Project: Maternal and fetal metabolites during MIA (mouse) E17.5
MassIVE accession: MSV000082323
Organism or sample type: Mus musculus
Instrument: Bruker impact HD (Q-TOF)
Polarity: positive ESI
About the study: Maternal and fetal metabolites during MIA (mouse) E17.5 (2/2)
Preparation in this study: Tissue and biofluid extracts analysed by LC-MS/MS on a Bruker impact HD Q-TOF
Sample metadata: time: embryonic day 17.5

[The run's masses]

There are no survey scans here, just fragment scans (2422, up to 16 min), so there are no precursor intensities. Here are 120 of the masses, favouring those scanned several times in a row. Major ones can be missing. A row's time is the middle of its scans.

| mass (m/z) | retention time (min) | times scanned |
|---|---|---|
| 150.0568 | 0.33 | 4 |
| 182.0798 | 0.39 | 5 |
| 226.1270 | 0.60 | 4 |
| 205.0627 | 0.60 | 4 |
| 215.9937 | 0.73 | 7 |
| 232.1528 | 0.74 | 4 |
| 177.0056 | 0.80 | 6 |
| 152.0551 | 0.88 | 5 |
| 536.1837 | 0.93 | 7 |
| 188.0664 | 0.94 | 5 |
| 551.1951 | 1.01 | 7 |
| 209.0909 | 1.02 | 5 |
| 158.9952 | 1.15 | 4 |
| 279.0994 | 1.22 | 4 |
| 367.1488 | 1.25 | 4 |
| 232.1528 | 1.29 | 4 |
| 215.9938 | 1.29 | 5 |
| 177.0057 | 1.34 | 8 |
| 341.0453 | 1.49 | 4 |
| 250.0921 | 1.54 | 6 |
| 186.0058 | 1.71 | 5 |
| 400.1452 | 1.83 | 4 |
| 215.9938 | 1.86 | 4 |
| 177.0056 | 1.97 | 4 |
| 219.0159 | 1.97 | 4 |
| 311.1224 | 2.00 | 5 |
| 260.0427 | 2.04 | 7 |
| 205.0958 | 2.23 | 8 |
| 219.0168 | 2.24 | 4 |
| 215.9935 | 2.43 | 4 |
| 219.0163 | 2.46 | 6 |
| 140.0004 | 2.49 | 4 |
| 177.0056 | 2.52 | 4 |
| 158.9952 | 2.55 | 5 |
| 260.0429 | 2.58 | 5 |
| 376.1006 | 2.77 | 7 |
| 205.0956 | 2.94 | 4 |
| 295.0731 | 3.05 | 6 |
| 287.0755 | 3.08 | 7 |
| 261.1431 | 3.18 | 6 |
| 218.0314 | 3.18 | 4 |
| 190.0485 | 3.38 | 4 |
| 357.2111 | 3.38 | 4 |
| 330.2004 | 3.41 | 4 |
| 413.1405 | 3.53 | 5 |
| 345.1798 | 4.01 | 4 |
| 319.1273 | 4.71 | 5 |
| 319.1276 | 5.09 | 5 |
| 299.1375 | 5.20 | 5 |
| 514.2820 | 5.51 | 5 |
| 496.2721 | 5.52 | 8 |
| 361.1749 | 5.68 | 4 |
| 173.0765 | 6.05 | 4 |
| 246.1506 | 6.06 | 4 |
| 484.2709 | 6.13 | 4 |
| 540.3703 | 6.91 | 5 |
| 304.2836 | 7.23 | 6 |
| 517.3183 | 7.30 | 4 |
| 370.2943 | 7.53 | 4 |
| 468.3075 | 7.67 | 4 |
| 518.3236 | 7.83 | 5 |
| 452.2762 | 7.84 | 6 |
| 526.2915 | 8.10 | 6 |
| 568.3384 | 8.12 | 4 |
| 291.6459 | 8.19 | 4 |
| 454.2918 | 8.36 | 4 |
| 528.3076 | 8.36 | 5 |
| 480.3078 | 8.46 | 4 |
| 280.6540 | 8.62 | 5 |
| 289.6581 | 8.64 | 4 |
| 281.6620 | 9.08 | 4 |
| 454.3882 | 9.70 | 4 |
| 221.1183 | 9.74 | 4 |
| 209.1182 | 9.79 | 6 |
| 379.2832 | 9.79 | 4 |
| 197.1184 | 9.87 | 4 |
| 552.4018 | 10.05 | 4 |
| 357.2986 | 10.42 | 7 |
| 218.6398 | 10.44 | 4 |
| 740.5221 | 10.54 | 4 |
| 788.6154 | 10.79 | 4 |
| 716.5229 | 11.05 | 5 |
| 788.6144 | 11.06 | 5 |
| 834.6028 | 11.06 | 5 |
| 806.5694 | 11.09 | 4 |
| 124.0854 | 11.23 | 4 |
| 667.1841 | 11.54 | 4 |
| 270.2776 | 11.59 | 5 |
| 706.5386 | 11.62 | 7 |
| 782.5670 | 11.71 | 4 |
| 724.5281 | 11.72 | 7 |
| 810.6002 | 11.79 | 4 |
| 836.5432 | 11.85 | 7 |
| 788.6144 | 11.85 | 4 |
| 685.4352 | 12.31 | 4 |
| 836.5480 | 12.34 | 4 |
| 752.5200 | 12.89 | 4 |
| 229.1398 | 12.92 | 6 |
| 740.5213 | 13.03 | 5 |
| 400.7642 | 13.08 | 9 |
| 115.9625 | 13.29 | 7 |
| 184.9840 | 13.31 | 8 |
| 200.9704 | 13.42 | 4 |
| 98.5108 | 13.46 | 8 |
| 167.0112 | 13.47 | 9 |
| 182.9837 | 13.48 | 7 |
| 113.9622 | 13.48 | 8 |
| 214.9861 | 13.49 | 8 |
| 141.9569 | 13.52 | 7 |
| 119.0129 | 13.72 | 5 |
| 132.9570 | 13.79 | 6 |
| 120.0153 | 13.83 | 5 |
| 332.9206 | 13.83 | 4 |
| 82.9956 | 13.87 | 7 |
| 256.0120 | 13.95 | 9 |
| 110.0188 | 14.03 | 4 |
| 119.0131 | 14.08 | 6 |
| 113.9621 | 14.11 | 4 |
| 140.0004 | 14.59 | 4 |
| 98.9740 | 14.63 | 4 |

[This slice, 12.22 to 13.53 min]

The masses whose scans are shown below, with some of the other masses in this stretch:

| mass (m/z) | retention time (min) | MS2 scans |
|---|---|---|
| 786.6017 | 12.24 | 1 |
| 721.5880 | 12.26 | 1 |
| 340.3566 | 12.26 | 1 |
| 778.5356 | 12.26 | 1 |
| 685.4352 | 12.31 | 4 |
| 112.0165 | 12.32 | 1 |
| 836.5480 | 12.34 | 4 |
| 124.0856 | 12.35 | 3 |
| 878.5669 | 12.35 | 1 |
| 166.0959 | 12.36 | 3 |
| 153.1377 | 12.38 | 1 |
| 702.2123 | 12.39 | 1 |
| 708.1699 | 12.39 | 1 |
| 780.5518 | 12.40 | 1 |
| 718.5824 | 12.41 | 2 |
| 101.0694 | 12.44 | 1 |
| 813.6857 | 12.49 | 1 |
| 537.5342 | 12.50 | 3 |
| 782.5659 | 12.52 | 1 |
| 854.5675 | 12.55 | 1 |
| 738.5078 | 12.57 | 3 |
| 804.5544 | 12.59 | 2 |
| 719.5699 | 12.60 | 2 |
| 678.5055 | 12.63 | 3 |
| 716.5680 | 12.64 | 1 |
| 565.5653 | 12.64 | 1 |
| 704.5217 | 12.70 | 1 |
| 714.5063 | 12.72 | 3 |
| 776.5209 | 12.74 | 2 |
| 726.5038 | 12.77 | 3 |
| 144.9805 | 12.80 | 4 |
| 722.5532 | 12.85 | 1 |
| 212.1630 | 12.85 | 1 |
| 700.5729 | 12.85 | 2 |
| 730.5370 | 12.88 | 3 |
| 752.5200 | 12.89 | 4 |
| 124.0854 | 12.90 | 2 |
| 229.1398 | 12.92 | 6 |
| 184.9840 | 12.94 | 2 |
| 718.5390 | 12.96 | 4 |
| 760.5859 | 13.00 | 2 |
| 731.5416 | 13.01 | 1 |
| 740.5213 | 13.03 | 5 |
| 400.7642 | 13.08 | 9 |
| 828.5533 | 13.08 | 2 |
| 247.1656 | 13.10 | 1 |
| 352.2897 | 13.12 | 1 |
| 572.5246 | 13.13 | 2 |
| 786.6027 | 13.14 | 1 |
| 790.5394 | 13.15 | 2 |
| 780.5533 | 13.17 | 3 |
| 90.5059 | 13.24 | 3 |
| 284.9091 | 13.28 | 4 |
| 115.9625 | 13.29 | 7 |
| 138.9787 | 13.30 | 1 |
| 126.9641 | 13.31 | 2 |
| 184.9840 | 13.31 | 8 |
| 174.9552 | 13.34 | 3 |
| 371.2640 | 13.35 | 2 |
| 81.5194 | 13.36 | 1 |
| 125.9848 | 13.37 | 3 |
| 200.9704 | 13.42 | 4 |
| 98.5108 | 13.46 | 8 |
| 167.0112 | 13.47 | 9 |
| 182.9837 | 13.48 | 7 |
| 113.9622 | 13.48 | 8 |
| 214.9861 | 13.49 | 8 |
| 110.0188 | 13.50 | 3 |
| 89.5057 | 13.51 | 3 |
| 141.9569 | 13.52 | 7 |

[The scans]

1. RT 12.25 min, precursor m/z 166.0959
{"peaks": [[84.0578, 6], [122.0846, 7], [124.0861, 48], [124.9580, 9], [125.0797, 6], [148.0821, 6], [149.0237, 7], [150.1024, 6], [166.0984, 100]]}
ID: Tentative formulas, best first: C8H12N3O+, score 0.48.

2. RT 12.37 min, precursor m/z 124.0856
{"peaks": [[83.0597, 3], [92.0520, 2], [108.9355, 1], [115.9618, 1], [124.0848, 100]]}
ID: Tentative composition C6H10N3+. This scan alone may not settle the call.

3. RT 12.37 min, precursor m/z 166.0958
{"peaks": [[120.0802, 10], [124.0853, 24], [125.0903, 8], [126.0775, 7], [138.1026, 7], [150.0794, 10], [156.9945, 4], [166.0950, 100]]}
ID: Tentative composition C8H12N3O+. This scan alone may not settle the call.

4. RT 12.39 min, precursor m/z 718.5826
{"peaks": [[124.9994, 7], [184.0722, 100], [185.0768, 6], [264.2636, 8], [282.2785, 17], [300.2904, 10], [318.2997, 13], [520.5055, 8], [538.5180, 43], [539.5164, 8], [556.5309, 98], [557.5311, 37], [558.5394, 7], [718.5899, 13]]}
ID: Neutral losses: C6H10O5 to 556.5309, C6H12O6 to 538.5180. Tentative formulas, best first: C39H81N3O6P+, score 0.11.

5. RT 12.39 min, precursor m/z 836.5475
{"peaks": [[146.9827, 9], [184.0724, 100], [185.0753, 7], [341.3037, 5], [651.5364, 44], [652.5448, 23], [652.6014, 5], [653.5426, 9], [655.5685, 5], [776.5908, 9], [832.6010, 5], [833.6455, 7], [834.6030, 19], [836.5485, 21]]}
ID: Likely formula C46H78NO10P ([M+H]+, ion C46H79NO10P+). Class: Glycerophospholipids.
Assigned peaks:
  m/z 146.9827 C4H4O4P+
  m/z 184.0724 C5H15NO4P+
  m/z 341.3037 C21H41O3+
  m/z 652.5448 C39H74NO6+
  m/z 652.6014 C44H78NO2+
  m/z 653.5426 C43H73O4+

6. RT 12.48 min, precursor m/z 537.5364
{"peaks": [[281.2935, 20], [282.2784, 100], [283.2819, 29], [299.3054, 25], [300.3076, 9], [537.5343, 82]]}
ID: Tentative formulas, best first: C34H69N2O2+, score 0.21.

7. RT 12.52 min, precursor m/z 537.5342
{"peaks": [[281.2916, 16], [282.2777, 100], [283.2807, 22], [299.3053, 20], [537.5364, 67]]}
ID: Tentative formulas, best first: C34H69N2O2+, score 0.24.

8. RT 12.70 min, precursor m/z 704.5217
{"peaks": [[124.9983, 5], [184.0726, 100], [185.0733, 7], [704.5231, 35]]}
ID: Level 3: PC 30:1 | C38H74NO8P | [M+H]+. Only the total of carbons and double bonds is known.
Assigned peaks:
  m/z 124.9983 C2H6O4P+
  m/z 184.0726 C5H15NO4P+
  m/z 704.5231 precursor

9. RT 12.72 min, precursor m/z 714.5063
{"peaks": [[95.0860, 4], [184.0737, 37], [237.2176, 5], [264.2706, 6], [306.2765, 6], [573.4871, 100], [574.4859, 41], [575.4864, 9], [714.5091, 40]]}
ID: The ion is C39H73NO8P+.

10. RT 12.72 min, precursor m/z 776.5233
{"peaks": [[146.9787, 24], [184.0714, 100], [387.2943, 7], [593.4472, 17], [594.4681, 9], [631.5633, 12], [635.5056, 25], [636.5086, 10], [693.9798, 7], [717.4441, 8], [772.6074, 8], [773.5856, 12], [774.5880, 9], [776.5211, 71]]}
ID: Tentative composition C44H75NO8P+. This scan alone may not settle the call.
Assigned peaks:
  m/z 184.0714 C5H15NO4P+
  m/z 631.5633 C41H75O4+
  m/z 717.4441 C41H66O8P+
  m/z 776.5211 precursor

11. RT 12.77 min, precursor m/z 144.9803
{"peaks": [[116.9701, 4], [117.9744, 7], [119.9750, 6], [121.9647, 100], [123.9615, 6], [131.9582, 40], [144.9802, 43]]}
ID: Likely inorganic or metal-containing ion.

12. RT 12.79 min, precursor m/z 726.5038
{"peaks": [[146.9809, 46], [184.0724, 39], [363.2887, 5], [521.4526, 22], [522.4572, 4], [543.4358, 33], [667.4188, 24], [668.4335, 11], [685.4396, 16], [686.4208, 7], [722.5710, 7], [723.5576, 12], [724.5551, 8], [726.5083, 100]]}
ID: Comes out with scan 8, and the two masses fit one molecule, C38H74NO8P, as [M+H]+ there and [M+Na]+ here. From this scan alone: No confident match or formula.

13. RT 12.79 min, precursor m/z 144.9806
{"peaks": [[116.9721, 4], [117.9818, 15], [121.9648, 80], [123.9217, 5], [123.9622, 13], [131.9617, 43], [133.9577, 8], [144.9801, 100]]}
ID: Likely inorganic or metal-containing ion.

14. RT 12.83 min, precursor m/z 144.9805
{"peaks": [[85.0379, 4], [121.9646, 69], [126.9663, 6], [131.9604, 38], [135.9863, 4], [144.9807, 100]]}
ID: Likely inorganic or metal-containing ion. This scan alone may not settle the call.

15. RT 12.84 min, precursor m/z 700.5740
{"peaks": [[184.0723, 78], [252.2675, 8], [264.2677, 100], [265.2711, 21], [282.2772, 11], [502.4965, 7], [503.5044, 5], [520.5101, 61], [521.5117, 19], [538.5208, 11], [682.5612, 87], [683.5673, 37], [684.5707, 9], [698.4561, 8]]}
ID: Neutral losses: H2O to 682.5612, C6H10O5 to 538.5208, C6H12O6 to 520.5101.

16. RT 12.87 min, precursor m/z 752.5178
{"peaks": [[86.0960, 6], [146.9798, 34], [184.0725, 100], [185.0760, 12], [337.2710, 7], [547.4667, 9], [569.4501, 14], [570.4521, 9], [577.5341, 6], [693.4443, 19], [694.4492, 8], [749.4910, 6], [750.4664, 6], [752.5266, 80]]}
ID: Neutral losses: C3H9N to 693.4443. Low-mass fragments fit 86.0960 C5H12N+. Tentative formulas, best first: C40H76NNaO8P+, score 0.16.

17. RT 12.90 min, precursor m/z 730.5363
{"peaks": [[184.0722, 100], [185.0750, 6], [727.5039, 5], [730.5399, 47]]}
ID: Level 3: PC 32:2 | C40H76NO8P | [M+H]+.
Assigned peaks:
  m/z 184.0722 C5H15NO4P+
  m/z 730.5399 precursor

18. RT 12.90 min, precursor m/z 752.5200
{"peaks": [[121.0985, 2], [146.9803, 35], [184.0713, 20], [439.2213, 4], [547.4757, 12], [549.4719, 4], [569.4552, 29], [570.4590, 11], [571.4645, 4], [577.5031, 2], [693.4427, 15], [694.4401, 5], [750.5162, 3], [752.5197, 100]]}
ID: Comes out with scan 17, and together they fit one molecule, C40H76NO8P, as [M+H]+ there and [M+Na]+ here. Without that clue: Neutral losses: C3H9N to 693.4427.

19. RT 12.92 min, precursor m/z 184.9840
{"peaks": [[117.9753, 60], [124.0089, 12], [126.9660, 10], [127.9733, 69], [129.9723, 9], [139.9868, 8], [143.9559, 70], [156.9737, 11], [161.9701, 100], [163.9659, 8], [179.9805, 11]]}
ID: Likely inorganic or metal-containing ion.

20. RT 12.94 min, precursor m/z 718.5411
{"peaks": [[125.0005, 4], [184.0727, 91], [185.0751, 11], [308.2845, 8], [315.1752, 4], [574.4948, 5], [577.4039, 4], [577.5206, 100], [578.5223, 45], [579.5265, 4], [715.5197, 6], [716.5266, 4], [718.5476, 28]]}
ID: The ion is C39H77NO8P+. Class: Glycerophospholipids.

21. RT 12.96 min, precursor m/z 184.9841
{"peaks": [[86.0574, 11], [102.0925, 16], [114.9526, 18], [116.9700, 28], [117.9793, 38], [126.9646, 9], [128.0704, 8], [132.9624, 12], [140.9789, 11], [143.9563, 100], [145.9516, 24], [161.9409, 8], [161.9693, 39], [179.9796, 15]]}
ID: Likely inorganic or metal-containing ion. This scan alone may not settle the call.

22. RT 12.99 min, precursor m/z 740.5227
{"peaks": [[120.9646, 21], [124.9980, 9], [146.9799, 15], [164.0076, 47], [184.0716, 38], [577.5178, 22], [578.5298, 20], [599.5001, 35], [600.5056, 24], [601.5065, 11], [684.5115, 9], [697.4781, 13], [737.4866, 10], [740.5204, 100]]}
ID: Neutral losses: C2H8NO4P to 599.5001.

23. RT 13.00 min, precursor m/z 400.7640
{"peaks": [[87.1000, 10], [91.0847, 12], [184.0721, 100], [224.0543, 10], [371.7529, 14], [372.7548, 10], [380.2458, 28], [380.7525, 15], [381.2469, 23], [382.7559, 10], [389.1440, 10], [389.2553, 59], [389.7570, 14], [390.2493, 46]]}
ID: Low-mass fragments fit 91.0847 C3H11N2O+.

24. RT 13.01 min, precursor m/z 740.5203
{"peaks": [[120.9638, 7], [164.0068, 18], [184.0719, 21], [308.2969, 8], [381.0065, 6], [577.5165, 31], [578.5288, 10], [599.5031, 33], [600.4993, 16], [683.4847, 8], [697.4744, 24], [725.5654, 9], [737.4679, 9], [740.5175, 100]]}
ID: The ion is C39H76NNaO8P+. This ion alone may not settle the call.

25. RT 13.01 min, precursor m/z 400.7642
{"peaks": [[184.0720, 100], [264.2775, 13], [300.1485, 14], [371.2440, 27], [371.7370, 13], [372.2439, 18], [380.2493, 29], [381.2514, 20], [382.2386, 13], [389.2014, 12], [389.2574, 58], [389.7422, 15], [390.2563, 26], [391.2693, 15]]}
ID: No annotation.

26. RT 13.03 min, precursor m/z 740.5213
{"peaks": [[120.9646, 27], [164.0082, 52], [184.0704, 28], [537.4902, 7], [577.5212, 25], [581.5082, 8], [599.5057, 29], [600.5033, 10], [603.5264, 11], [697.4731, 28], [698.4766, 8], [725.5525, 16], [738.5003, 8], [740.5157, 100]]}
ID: Tentative composition C39H76NNaO8P+. This ion alone may not settle the call.
Assigned peaks:
  m/z 599.5057 C34H73NaO4P+
  m/z 603.5264 C37H72NaO4+
  m/z 697.4731 C37H71NaO8P+
  m/z 740.5157 precursor

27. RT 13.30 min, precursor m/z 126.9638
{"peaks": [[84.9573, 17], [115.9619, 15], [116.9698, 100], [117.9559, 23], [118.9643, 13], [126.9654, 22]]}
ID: Likely inorganic or metal-containing ion.

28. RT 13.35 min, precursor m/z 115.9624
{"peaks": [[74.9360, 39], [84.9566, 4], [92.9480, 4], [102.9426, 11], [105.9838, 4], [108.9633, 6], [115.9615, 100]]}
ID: Likely inorganic or metal-containing ion. This scan alone may not settle the call.

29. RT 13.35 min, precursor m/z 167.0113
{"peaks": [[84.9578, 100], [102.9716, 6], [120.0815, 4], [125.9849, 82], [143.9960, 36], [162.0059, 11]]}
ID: Likely inorganic or metal-containing ion.

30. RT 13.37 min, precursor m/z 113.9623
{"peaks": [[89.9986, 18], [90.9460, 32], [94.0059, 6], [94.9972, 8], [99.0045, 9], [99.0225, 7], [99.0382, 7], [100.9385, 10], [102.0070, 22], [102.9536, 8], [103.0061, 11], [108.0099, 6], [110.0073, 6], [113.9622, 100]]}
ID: Probably not a sample metabolite as such: iron adduct ion, FeC2H4NO+. This scan alone may not settle the call.

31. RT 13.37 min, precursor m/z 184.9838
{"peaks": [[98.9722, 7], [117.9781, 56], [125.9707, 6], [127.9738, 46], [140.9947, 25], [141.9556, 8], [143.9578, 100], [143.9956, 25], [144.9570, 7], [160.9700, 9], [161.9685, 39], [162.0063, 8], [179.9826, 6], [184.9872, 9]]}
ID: Likely inorganic or metal-containing ion.

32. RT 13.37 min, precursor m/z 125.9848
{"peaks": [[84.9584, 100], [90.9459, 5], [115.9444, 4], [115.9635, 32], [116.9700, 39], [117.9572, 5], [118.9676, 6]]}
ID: Likely inorganic or metal-containing ion.

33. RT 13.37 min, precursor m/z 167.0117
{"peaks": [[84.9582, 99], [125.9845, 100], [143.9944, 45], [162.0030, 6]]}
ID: Likely inorganic or metal-containing ion.

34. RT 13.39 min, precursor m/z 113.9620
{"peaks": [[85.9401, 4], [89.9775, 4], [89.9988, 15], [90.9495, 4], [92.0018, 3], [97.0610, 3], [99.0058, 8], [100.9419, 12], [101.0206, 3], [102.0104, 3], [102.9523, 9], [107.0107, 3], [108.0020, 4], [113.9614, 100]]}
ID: Probably not a sample metabolite as such: iron adduct ion, FeC2H4NO+. This scan alone may not settle the call.

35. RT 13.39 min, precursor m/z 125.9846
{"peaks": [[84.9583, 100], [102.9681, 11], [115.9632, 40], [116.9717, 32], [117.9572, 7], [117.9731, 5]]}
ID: Likely inorganic or metal-containing ion.

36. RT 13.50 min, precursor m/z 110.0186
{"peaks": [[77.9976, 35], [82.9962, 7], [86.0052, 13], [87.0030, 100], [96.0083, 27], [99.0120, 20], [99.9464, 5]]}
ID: Likely inorganic or metal-containing ion.

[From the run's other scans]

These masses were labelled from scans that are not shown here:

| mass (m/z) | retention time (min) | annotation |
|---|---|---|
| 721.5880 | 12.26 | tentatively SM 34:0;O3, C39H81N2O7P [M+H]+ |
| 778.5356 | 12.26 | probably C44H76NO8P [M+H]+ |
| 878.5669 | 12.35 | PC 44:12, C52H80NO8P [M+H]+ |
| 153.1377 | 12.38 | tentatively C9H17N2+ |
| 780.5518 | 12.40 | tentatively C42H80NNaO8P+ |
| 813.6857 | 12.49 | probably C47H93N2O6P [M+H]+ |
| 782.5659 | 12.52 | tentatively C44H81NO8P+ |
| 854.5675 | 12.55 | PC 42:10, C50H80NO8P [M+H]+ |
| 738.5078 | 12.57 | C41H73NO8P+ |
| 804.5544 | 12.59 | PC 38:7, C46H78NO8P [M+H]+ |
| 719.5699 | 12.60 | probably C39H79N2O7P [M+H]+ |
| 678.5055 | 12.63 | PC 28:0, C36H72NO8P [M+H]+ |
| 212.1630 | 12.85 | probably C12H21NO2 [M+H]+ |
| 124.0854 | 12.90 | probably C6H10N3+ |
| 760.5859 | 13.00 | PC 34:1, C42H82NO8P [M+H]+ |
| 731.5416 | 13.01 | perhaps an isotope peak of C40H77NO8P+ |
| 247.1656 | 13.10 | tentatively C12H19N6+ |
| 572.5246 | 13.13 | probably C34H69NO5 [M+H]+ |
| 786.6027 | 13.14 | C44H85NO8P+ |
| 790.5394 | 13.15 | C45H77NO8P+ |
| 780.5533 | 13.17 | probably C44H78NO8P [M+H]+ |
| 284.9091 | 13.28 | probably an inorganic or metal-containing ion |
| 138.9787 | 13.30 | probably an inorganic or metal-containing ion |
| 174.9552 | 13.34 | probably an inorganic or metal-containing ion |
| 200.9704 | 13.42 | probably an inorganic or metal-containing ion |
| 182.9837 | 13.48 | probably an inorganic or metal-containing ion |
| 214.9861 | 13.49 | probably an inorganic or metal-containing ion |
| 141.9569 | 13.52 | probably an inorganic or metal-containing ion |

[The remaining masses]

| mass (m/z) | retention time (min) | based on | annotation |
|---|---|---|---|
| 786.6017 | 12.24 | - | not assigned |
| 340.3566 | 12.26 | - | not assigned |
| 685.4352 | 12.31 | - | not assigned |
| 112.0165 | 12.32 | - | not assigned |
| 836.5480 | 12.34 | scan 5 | probably C46H78NO10P [M+H]+ |
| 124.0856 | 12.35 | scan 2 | tentatively C6H10N3+ |
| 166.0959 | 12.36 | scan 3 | tentatively C8H12N3O+ |
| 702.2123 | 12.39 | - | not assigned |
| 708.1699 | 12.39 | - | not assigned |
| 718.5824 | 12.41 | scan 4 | not assigned |
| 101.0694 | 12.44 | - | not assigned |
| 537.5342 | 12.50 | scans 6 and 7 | not assigned |
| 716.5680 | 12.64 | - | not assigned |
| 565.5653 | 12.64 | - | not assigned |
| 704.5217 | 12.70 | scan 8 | PC 30:1, C38H74NO8P [M+H]+ |
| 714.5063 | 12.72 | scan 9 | probably C39H73NO8P+ |
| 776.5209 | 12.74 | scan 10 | tentatively C44H75NO8P+ |
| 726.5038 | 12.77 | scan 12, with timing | probably [M+Na]+ of the molecule that gives 704.5217 (PC 30:1) |
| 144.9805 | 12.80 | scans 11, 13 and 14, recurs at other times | probably an inorganic or metal-containing ion (perhaps background, or a peak's tail) |
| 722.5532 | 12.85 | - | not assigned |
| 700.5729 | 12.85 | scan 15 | not assigned |
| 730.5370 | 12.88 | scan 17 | PC 32:2, C40H76NO8P [M+H]+ |
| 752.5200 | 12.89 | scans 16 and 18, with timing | probably [M+Na]+ of the molecule that gives 730.5370 (PC 32:2) |
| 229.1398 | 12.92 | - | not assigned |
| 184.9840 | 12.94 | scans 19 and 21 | probably an inorganic or metal-containing ion |
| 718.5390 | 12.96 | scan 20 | C39H77NO8P+ |
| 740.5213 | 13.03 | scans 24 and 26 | probably C39H76NNaO8P+ |
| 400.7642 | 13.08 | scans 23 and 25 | not assigned |
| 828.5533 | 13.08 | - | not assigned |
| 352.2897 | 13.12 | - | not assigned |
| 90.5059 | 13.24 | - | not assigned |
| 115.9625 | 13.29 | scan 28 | probably an inorganic or metal-containing ion |
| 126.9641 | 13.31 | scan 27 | probably an inorganic or metal-containing ion |
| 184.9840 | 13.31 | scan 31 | probably an inorganic or metal-containing ion |
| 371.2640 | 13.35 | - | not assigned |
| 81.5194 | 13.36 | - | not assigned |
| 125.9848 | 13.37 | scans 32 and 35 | probably an inorganic or metal-containing ion |
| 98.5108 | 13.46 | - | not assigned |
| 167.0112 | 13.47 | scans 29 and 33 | probably an inorganic or metal-containing ion |
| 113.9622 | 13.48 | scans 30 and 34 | probably an iron adduct ion |
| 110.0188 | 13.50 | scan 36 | probably an inorganic or metal-containing ion |
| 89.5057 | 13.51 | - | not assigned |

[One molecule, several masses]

- At 12.70 min, 2 masses probably come from one molecule, PC 30:1 (C38H74NO8P): 704.5217 [M+H]+ and 726.5038 [M+Na]+.
- At 12.88 min, 2 masses probably come from one molecule, PC 32:2 (C40H76NO8P): 730.5370 [M+H]+ and 752.5200 [M+Na]+.